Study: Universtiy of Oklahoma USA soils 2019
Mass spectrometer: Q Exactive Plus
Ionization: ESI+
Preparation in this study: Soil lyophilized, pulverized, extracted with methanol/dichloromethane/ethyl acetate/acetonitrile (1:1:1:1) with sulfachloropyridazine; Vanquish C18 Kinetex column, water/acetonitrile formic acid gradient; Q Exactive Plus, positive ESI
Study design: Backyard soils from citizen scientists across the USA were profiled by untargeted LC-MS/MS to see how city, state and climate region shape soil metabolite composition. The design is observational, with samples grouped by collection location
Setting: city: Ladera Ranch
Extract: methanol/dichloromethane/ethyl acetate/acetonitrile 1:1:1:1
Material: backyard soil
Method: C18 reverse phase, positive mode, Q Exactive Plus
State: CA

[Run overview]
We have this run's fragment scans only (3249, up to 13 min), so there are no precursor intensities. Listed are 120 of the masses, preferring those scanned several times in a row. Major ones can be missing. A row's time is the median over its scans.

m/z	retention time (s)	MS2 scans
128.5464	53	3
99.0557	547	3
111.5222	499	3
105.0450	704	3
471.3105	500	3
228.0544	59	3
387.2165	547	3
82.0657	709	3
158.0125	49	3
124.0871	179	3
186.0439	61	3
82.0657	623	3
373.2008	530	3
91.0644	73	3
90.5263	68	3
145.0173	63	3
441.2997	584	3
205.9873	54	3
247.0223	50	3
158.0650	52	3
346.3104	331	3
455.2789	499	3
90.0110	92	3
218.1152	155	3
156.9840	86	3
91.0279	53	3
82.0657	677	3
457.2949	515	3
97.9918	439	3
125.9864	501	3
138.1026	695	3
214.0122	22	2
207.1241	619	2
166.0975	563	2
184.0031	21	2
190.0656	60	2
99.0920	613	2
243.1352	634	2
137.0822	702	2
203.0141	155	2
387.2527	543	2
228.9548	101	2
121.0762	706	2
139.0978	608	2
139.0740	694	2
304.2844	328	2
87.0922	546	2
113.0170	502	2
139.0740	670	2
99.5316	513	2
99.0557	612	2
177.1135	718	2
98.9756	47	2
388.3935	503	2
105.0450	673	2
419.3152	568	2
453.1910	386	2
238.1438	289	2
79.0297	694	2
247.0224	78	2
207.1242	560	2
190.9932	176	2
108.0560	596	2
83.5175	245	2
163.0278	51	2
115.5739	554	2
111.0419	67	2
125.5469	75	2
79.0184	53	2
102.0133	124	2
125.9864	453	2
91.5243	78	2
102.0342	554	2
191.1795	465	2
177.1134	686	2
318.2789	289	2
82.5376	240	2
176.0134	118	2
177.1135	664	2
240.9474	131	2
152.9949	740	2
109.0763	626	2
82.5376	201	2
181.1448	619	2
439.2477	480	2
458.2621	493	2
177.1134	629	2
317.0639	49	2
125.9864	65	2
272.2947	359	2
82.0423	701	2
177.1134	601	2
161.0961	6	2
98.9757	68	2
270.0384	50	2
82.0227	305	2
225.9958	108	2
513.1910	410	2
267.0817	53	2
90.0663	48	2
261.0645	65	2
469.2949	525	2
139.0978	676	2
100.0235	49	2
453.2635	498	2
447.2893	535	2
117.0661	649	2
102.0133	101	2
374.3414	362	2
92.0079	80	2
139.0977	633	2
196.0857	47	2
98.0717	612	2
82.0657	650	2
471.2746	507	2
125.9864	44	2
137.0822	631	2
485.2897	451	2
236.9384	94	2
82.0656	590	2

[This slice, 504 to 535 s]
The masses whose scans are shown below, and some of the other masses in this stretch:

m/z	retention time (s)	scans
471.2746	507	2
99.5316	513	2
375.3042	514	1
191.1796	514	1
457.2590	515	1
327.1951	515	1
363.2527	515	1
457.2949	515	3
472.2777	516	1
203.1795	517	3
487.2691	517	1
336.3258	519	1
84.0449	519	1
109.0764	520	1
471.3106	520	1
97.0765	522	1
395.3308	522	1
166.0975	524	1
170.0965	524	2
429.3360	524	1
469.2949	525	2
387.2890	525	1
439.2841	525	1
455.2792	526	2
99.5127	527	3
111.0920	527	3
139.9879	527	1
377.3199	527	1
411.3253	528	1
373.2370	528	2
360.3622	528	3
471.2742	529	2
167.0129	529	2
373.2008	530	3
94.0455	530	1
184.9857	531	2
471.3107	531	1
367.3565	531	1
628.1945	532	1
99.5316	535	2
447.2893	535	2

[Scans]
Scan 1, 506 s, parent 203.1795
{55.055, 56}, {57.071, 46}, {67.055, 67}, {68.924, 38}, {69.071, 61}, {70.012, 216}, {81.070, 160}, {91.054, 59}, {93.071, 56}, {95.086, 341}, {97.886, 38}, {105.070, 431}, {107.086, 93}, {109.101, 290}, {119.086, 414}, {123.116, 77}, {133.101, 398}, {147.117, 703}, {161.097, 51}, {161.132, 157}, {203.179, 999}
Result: The ion is C15H23+. (p = 1.00).
Peak formulas, by exact mass:
- 55.055 C4H7+
- 57.071 C4H9+
- 67.055 C5H7+
- 69.071 C5H9+
- 81.070 C6H9+
- 91.054 C7H7+
- 93.071 C7H9+
- 95.086 C7H11+
- 105.070 C8H9+ (loss of C7H14)
- 107.086 C8H11+ (loss of C7H12)
- 109.101 C8H13+ (loss of C7H10)
- 119.086 C9H11+ (loss of C6H12)
- 123.116 C9H15+ (loss of C6H8)
- 133.101 C10H13+ (loss of C5H10)
- 147.117 C11H15+ (loss of C4H8)
- 203.179 C15H23+ (precursor)

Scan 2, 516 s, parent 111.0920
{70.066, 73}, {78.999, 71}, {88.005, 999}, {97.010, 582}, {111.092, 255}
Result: The ion is C6H11N2+. A better scan would help confirm this. Much of the strong signal is not assigned to this ion.

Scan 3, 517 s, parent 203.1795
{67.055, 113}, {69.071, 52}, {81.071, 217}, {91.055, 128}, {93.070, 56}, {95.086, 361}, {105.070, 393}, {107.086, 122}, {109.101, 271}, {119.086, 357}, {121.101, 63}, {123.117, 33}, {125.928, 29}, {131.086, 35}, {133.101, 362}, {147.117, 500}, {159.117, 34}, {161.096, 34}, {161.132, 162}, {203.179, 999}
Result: The ion is C15H23+. (p = 1.00).
Peak formulas, by exact mass:
- 67.055 C5H7+
- 69.071 C5H9+
- 81.071 C6H9+
- 91.055 C7H7+
- 93.070 C7H9+
- 95.086 C7H11+
- 105.070 C8H9+ (loss of C7H14)
- 107.086 C8H11+ (loss of C7H12)
- 109.101 C8H13+ (loss of C7H10)
- 119.086 C9H11+ (loss of C6H12)
- 121.101 C9H13+ (loss of C6H10)
- 123.117 C9H15+ (loss of C6H8)
- 131.086 C10H11+ (loss of C5H12)
- 133.101 C10H13+ (loss of C5H10)
- 147.117 C11H15+ (loss of C4H8)
- 159.117 C12H15+ (loss of C3H8)
- 161.132 C12H17+ (loss of C3H6)
- 203.179 C15H23+ (precursor)

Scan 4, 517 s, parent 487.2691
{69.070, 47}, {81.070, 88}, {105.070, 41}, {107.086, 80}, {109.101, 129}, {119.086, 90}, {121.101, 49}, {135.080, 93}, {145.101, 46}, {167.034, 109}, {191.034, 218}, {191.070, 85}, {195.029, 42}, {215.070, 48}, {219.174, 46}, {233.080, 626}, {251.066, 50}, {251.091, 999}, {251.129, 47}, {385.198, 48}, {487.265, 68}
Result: The ion is C28H39O7+. (p = 1.00).
Peak formulas, by exact mass:
- 69.070 C5H9+
- 81.070 C6H9+
- 105.070 C8H9+
- 107.086 C8H11+
- 109.101 C8H13+
- 119.086 C9H11+
- 121.101 C9H13+
- 135.080 C9H11O+
- 145.101 C11H13+
- 167.034 C8H7O4+
- 191.034 C10H7O4+
- 191.070 C11H11O3+
- 195.029 C9H7O5+
- 215.070 C13H11O3+
- 219.174 C15H23O+
- 233.080 C13H13O4+
- 251.091 C13H15O5+
- 251.129 C14H19O4+
- 487.265 C28H39O7+ (precursor)

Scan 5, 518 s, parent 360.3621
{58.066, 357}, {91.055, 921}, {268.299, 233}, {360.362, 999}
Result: [M]+ of C25H46N: Cetalkonium, CCCCCCCCCCCCCCCC[N+](C)(C)Cc1ccccc1, or an isomer much like it. (p = 0.97).
Peak formulas, by exact mass:
- 58.066 C3H8N+
- 91.055 C7H7+
- 268.299 C18H38N+ (loss of C7H8)
- 360.362 C25H46N+ (precursor)

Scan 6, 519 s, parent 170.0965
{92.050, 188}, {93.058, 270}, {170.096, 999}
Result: The ion is C12H12N+. (p = 1.00). Likely class: Benzene and substituted derivatives.
Peak formulas, by exact mass:
- 92.050 C6H6N+ (loss of C6H6)
- 93.058 C6H7N+•
- 170.096 C12H12N+ (precursor)

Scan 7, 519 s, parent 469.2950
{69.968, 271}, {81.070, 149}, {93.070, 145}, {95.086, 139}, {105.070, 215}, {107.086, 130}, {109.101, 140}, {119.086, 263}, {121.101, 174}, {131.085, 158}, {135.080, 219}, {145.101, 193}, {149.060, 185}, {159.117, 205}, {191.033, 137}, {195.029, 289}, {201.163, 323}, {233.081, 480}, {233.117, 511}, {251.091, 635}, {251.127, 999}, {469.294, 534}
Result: The ion is C29H41O5+. (p = 0.92).
Peak formulas, by exact mass:
- 81.070 C6H9+
- 93.070 C7H9+
- 95.086 C7H11+
- 105.070 C8H9+
- 107.086 C8H11+
- 109.101 C8H13+
- 119.086 C9H11+
- 121.101 C9H13+
- 131.085 C10H11+
- 135.080 C9H11O+
- 145.101 C11H13+
- 149.060 C9H9O2+
- 159.117 C12H15+
- 195.029 C9H7O5+
- 201.163 C15H21+
- 233.081 C13H13O4+
- 233.117 C14H17O3+
- 251.091 C13H15O5+
- 251.127 C14H19O4+
- 469.294 C29H41O5+ (precursor)

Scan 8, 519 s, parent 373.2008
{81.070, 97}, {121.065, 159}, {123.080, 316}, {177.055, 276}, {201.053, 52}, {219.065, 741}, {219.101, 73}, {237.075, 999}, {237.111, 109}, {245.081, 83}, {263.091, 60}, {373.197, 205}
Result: The ion is C22H29O5+. (p = 1.00).
Peak formulas, by exact mass:
- 81.070 C6H9+
- 121.065 C8H9O+
- 123.080 C8H11O+
- 177.055 C10H9O3+
- 219.065 C12H11O4+
- 219.101 C13H15O3+
- 237.075 C12H13O5+
- 245.081 C14H13O4+
- 263.091 C14H15O5+
- 373.197 C22H29O5+ (precursor)

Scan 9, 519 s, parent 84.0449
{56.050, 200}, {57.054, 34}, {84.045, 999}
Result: Best ion formula, uncertain: C4H6NO+. (p = 0.71).
Peak formulas, by exact mass:
- 56.050 C3H6N+ (loss of CO)
- 84.045 C4H6NO+ (precursor)

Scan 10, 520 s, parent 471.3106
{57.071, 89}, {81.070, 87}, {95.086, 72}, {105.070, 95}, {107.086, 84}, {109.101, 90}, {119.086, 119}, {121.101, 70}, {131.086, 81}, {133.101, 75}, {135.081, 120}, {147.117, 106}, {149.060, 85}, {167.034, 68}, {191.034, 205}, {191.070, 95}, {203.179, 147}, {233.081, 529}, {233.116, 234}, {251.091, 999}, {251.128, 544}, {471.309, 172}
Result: The ion is C29H43O5+. (p = 0.99).
Peak formulas, by exact mass:
- 57.071 C4H9+
- 81.070 C6H9+
- 95.086 C7H11+
- 105.070 C8H9+
- 107.086 C8H11+
- 109.101 C8H13+
- 119.086 C9H11+
- 121.101 C9H13+
- 131.086 C10H11+
- 133.101 C10H13+
- 135.081 C9H11O+
- 147.117 C11H15+
- 149.060 C9H9O2+
- 167.034 C8H7O4+
- 191.034 C10H7O4+
- 191.070 C11H11O3+
- 203.179 C15H23+
- 233.081 C13H13O4+
- 251.091 C13H15O5+
- 251.128 C14H19O4+
- 471.309 C29H43O5+ (precursor)

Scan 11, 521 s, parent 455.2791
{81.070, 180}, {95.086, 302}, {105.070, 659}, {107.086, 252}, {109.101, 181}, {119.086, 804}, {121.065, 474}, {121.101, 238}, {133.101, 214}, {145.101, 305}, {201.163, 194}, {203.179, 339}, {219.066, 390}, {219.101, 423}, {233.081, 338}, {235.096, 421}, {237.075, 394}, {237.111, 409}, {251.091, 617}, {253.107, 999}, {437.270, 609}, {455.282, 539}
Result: Best ion formula, uncertain: C28H39O5+. (p = 0.69).
Candidates for C28H38O5 [M+H]+, with the chance of each:
- C=C(C)C1C=C2C(C)CCC(Cc3c(O)c(C=O)c(O)c(C(=O)CC(C)C)c3O)C2(C)CC1, p=8%
- CC1=CC2C(CCC3(C)Oc4c(C=O)c(O)c(C(=O)CC(C)C)c(O)c4CC3CC1)C2(C)C, p=5%
- other, p=87%
Peak formulas, by exact mass:
- 81.070 C6H9+
- 95.086 C7H11+
- 105.070 C8H9+
- 107.086 C8H11+
- 109.101 C8H13+
- 119.086 C9H11+
- 121.065 C8H9O+
- 121.101 C9H13+
- 133.101 C10H13+
- 145.101 C11H13+
- 201.163 C15H21+
- 203.179 C15H23+
- 219.066 C12H11O4+
- 219.101 C13H15O3+
- 233.081 C13H13O4+
- 235.096 C13H15O4+
- 237.075 C12H13O5+
- 251.091 C13H15O5+
- 253.107 C13H17O5+
- 437.270 C28H37O4+ (loss of H2O)
- 455.282 C28H39O5+ (precursor)

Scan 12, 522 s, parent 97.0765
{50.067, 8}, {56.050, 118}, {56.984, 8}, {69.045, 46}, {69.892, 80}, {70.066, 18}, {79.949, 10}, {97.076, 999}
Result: The ion is C5H9N2+. A better scan would help confirm this. (p = 0.95).
Peak formulas, by exact mass:
- 56.050 C3H6N+ (loss of C2H3N)
- 69.045 C3H5N2+ (loss of C2H4)
- 70.066 C4H8N+ (loss of HCN)
- 97.076 C5H9N2+ (precursor)

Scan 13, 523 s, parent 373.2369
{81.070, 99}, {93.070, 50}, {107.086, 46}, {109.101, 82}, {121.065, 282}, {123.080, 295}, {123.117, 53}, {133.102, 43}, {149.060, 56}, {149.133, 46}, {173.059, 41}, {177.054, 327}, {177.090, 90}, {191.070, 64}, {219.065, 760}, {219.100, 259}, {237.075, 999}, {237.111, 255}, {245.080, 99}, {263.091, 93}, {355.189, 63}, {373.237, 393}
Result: Best ion formula, uncertain: C23H33O4+. (p = 0.83).
Candidates for C23H32O4 [M+H]+, with the chance of each:
- CC(=O)OC1CCC2(C)C(CCC3C4CC=C(C(C)=O)C4(C)CC(=O)C32)C1, p=14%
- other, p=86%
Peak formulas, by exact mass:
- 81.070 C6H9+
- 93.070 C7H9+
- 107.086 C8H11+
- 109.101 C8H13+
- 121.065 C8H9O+
- 123.080 C8H11O+
- 123.117 C9H15+
- 133.102 C10H13+
- 149.060 C9H9O2+
- 149.133 C11H17+
- 173.059 C11H9O2+
- 177.054 C10H9O3+
- 177.090 C11H13O2+
- 191.070 C11H11O3+
- 219.065 C12H11O4+
- 373.237 C23H33O4+ (precursor)

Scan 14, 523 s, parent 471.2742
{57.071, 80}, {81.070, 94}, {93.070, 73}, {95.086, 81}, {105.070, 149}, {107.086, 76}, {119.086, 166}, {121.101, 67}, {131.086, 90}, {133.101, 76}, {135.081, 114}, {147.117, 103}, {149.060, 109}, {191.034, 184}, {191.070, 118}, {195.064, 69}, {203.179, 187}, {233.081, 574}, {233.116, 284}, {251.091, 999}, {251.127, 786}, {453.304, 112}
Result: Ion C28H39O6+, likely [M+H]+ of C28H38O6; structure open. (p = 0.77).
Peak formulas, by exact mass:
- 57.071 C4H9+
- 81.070 C6H9+
- 93.070 C7H9+
- 95.086 C7H11+
- 105.070 C8H9+
- 107.086 C8H11+
- 119.086 C9H11+
- 121.101 C9H13+
- 131.086 C10H11+
- 133.101 C10H13+
- 135.081 C9H11O+
- 147.117 C11H15+
- 149.060 C9H9O2+
- 191.034 C10H7O4+
- 191.070 C11H11O3+
- 203.179 C15H23+
- 233.081 C13H13O4+
- 251.091 C13H15O5+
- 251.127 C14H19O4+

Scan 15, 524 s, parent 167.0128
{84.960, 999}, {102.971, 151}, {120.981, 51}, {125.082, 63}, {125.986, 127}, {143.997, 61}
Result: Likely inorganic or metal-containing ion. (p = 0.80)

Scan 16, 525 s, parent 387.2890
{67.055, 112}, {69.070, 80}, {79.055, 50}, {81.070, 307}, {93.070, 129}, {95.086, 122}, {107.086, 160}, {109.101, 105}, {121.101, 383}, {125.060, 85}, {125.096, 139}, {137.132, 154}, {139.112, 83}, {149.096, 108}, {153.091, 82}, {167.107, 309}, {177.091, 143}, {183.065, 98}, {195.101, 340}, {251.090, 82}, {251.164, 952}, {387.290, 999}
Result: Ion C25H39O3+, likely [M+H]+ of C25H38O3; structure open. (p = 0.75).
Candidates for C25H38O3 [M+H]+, with the chance of each:
- CC(C)CC(CC1=CCC2CC1C2(C)C)C1C(=O)C(C)(C)C(=O)C(C)(C)C1=O, p=11%
- CC(C)CC1CC2(CC3CC(C2)C3(C)C)OC2=C1C(=O)C(C)(C)C(=O)C2(C)C, p=7%
- C=CC1(CCC=C(C)C)CC(CC(C)C)C2=C(O1)C(C)(C)C(=O)C(C)(C)C2=O, p=6%
- CC(C)=CCCC1=CCC2(C(=O)C(C)(C)C(=O)C(C)(C)C2=O)C(CC(C)C)C1, p=4%
- CC(C)CC1C2=C(OC3(C)C=CC(C(C)C)CC13)C(C)(C)C(=O)C(C)(C)C2=O, p=3%
- other, p=69%
Peak formulas, by exact mass:
- 67.055 C5H7+
- 69.070 C5H9+
- 79.055 C6H7+
- 81.070 C6H9+
- 93.070 C7H9+
- 95.086 C7H11+
- 107.086 C8H11+
- 109.101 C8H13+
- 121.101 C9H13+
- 125.060 C7H9O2+
- 125.096 C8H13O+
- 137.132 C10H17+
- 139.112 C9H15O+
- 149.096 C10H13O+
- 153.091 C9H13O2+
- 167.107 C10H15O2+
- 177.091 C11H13O2+
- 195.101 C11H15O3+
- 251.164 C15H23O3+
- 387.290 C25H39O3+ (precursor)

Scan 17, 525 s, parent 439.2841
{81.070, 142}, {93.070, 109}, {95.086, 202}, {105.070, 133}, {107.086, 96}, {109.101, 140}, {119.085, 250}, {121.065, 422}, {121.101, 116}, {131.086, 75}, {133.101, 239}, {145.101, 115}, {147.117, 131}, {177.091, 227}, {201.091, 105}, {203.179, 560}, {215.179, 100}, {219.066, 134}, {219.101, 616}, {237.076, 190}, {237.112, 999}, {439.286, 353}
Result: The ion is C28H39O4+. This ion alone may not settle the call. (p = 0.97).
Peak formulas, by exact mass:
- 81.070 C6H9+
- 93.070 C7H9+
- 95.086 C7H11+
- 105.070 C8H9+
- 107.086 C8H11+
- 109.101 C8H13+
- 119.085 C9H11+
- 121.065 C8H9O+
- 121.101 C9H13+
- 131.086 C10H11+
- 133.101 C10H13+
- 145.101 C11H13+
- 147.117 C11H15+
- 177.091 C11H13O2+
- 201.091 C13H13O2+
- 203.179 C15H23+
- 215.179 C16H23+
- 219.066 C12H11O4+
- 237.112 C13H17O4+
- 439.286 C28H39O4+ (precursor)

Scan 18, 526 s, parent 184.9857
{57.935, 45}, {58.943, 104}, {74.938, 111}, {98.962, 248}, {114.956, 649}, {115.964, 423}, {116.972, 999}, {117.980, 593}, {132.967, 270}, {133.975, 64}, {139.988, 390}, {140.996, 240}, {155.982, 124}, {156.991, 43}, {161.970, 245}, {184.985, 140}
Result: Likely inorganic or metal-containing ion. (p = 0.80)

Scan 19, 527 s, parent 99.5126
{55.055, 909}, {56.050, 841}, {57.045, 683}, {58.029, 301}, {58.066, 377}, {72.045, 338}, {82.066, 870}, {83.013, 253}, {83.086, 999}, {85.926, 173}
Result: No confident formula. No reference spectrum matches.

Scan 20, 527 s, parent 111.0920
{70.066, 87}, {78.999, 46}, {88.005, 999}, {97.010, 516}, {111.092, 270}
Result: The ion is C6H11N2+. A better scan would help confirm this. Much of the strong signal is not assigned to this ion.

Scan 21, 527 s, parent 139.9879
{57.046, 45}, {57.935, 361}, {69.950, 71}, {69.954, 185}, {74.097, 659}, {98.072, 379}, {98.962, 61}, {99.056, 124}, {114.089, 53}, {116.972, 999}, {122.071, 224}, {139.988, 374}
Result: Likely inorganic or metal-containing ion. A better scan would help confirm this. (p = 0.78)

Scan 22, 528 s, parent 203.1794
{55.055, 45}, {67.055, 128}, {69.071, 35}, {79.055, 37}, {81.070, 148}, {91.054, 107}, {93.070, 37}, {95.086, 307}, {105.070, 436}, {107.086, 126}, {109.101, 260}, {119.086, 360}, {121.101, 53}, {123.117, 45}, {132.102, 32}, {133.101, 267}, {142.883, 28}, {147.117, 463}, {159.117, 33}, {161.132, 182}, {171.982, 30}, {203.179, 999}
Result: The ion is C15H23+. (p = 1.00).
Peak formulas, by exact mass:
- 55.055 C4H7+
- 67.055 C5H7+
- 69.071 C5H9+
- 79.055 C6H7+
- 81.070 C6H9+
- 91.054 C7H7+
- 93.070 C7H9+
- 95.086 C7H11+
- 105.070 C8H9+ (loss of C7H14)
- 107.086 C8H11+ (loss of C7H12)
- 109.101 C8H13+ (loss of C7H10)
- 119.086 C9H11+ (loss of C6H12)
- 121.101 C9H13+ (loss of C6H10)
- 123.117 C9H15+ (loss of C6H8)
- 133.101 C10H13+ (loss of C5H10)
- 147.117 C11H15+ (loss of C4H8)
- 159.117 C12H15+ (loss of C3H8)
- 161.132 C12H17+ (loss of C3H6)
- 203.179 C15H23+ (precursor)

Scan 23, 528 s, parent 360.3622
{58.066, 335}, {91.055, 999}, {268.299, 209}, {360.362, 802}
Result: [M]+ of C25H46N: Cetalkonium, CCCCCCCCCCCCCCCC[N+](C)(C)Cc1ccccc1, or an isomer much like it. (p = 0.97). Likely class: Benzene and substituted derivatives.
Peak formulas, by exact mass:
- 58.066 C3H8N+
- 91.055 C7H7+
- 268.299 C18H38N+ (loss of C7H8)
- 360.362 C25H46N+ (precursor)

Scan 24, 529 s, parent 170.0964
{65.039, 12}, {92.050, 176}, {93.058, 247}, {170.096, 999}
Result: The ion is C12H12N+. (p = 1.00). Likely class: Benzene and substituted derivatives.
Peak formulas, by exact mass:
- 65.039 C5H5+
- 92.050 C6H6N+ (loss of C6H6)
- 93.058 C6H7N+•
- 170.096 C12H12N+ (precursor)

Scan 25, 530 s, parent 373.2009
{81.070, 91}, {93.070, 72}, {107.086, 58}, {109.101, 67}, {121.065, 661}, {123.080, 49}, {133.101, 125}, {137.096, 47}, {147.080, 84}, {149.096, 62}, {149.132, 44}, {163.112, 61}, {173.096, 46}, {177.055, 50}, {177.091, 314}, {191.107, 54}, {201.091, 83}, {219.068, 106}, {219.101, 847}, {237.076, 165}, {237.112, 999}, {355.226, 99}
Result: Ion C22H29O5+, likely [M+H]+ of C22H28O5; structure open. (p = 0.85).
Candidates for C22H28O5 [M+H]+, with the chance of each:
- meprednisone, CC1CC2C3CCC4=CC(=O)C=CC4(C)C3C(=O)CC2(C)C1(O)C(=O)CO, p=14%
- other, p=86%
Peak formulas, by exact mass:
- 81.070 C6H9+
- 93.070 C7H9+
- 107.086 C8H11+
- 109.101 C8H13+
- 121.065 C8H9O+
- 123.080 C8H11O+
- 133.101 C10H13+
- 137.096 C9H13O+
- 147.080 C10H11O+
- 149.096 C10H13O+
- 149.132 C11H17+
- 163.112 C11H15O+
- 173.096 C12H13O+
- 177.055 C10H9O3+
- 177.091 C11H13O2+
- 191.107 C12H15O2+
- 201.091 C13H13O2+
- 219.101 C13H15O3+
- 237.076 C12H13O5+
- 237.112 C13H17O4+

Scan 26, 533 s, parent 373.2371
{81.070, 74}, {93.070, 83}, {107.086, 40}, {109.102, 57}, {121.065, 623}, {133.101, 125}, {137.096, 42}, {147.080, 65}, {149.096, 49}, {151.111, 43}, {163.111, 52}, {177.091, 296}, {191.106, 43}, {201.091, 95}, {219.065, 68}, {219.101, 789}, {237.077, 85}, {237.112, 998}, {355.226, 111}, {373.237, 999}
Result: The ion is C23H33O4+. (p = 1.00).
Peak formulas, by exact mass:
- 81.070 C6H9+
- 93.070 C7H9+
- 107.086 C8H11+
- 109.102 C8H13+
- 121.065 C8H9O+
- 133.101 C10H13+
- 137.096 C9H13O+
- 147.080 C10H11O+
- 149.096 C10H13O+
- 151.111 C10H15O+
- 163.111 C11H15O+
- 177.091 C11H13O2+
- 191.106 C12H15O2+
- 201.091 C13H13O2+
- 219.065 C12H11O4+
- 219.101 C13H15O3+
- 237.112 C13H17O4+
- 355.226 C23H31O3+ (loss of H2O)
- 373.237 C23H33O4+ (precursor)

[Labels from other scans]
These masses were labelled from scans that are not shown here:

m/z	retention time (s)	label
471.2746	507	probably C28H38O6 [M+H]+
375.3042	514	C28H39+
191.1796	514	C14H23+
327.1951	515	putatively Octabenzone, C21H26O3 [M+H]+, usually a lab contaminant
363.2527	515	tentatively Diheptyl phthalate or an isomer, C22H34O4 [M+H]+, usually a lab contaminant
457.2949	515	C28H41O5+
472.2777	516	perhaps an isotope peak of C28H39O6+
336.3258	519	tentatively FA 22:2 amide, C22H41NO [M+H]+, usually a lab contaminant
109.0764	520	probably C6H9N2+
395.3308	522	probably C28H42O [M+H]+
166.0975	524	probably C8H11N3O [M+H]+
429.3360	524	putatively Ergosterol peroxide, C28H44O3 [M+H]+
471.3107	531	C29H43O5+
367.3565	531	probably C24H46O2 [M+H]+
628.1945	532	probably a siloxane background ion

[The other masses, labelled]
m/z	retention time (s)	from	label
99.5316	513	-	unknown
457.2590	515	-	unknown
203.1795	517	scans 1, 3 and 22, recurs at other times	C15H23+ (perhaps background, or a peak's tail)
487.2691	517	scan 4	C28H39O7+
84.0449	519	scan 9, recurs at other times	tentatively C4H6NO+ (perhaps background, or a peak's tail)
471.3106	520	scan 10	C29H43O5+
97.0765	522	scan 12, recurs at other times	probably C5H9N2+ (perhaps background, or a peak's tail)
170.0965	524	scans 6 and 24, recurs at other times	C12H12N+ (perhaps background, or a peak's tail)
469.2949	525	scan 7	C29H41O5+
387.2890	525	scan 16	probably C25H38O3 [M+H]+
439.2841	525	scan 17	probably C28H39O4+
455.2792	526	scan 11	tentatively C28H39O5+
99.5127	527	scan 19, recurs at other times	unknown (perhaps background, or a peak's tail)
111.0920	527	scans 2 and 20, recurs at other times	probably C6H11N2+ (the spectrum may be mixed) (perhaps background, or a peak's tail)
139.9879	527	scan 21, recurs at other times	probably an inorganic or metal-containing ion (perhaps background, or a peak's tail)
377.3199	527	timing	probably [M+H-H2O]+ of the molecule that gives 395.3308 (C28H42O)
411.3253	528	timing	probably [M+H-H2O]+ of the molecule that gives 429.3360 (putatively Ergosterol peroxide)
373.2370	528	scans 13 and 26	tentatively C23H33O4+
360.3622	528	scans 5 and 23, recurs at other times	Cetalkonium or an isomer, C25H46N [M]+, usually a lab contaminant (perhaps background, or a peak's tail)
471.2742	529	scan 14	probably C28H38O6 [M+H]+
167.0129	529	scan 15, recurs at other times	probably an inorganic or metal-containing ion (perhaps background, or a peak's tail)
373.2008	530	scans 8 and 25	probably C22H28O5 [M+H]+
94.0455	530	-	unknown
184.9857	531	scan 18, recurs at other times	probably an inorganic or metal-containing ion (perhaps background, or a peak's tail)
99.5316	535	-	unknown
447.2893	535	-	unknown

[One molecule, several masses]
- At 522 s, 2 masses probably come from one molecule, C28H42O: 395.3308 [M+H]+ and 377.3199 [M+H-H2O]+.
- At 524 s, 2 masses probably come from one molecule, putatively Ergosterol peroxide (C28H44O3): 429.3360 [M+H]+ and 411.3253 [M+H-H2O]+.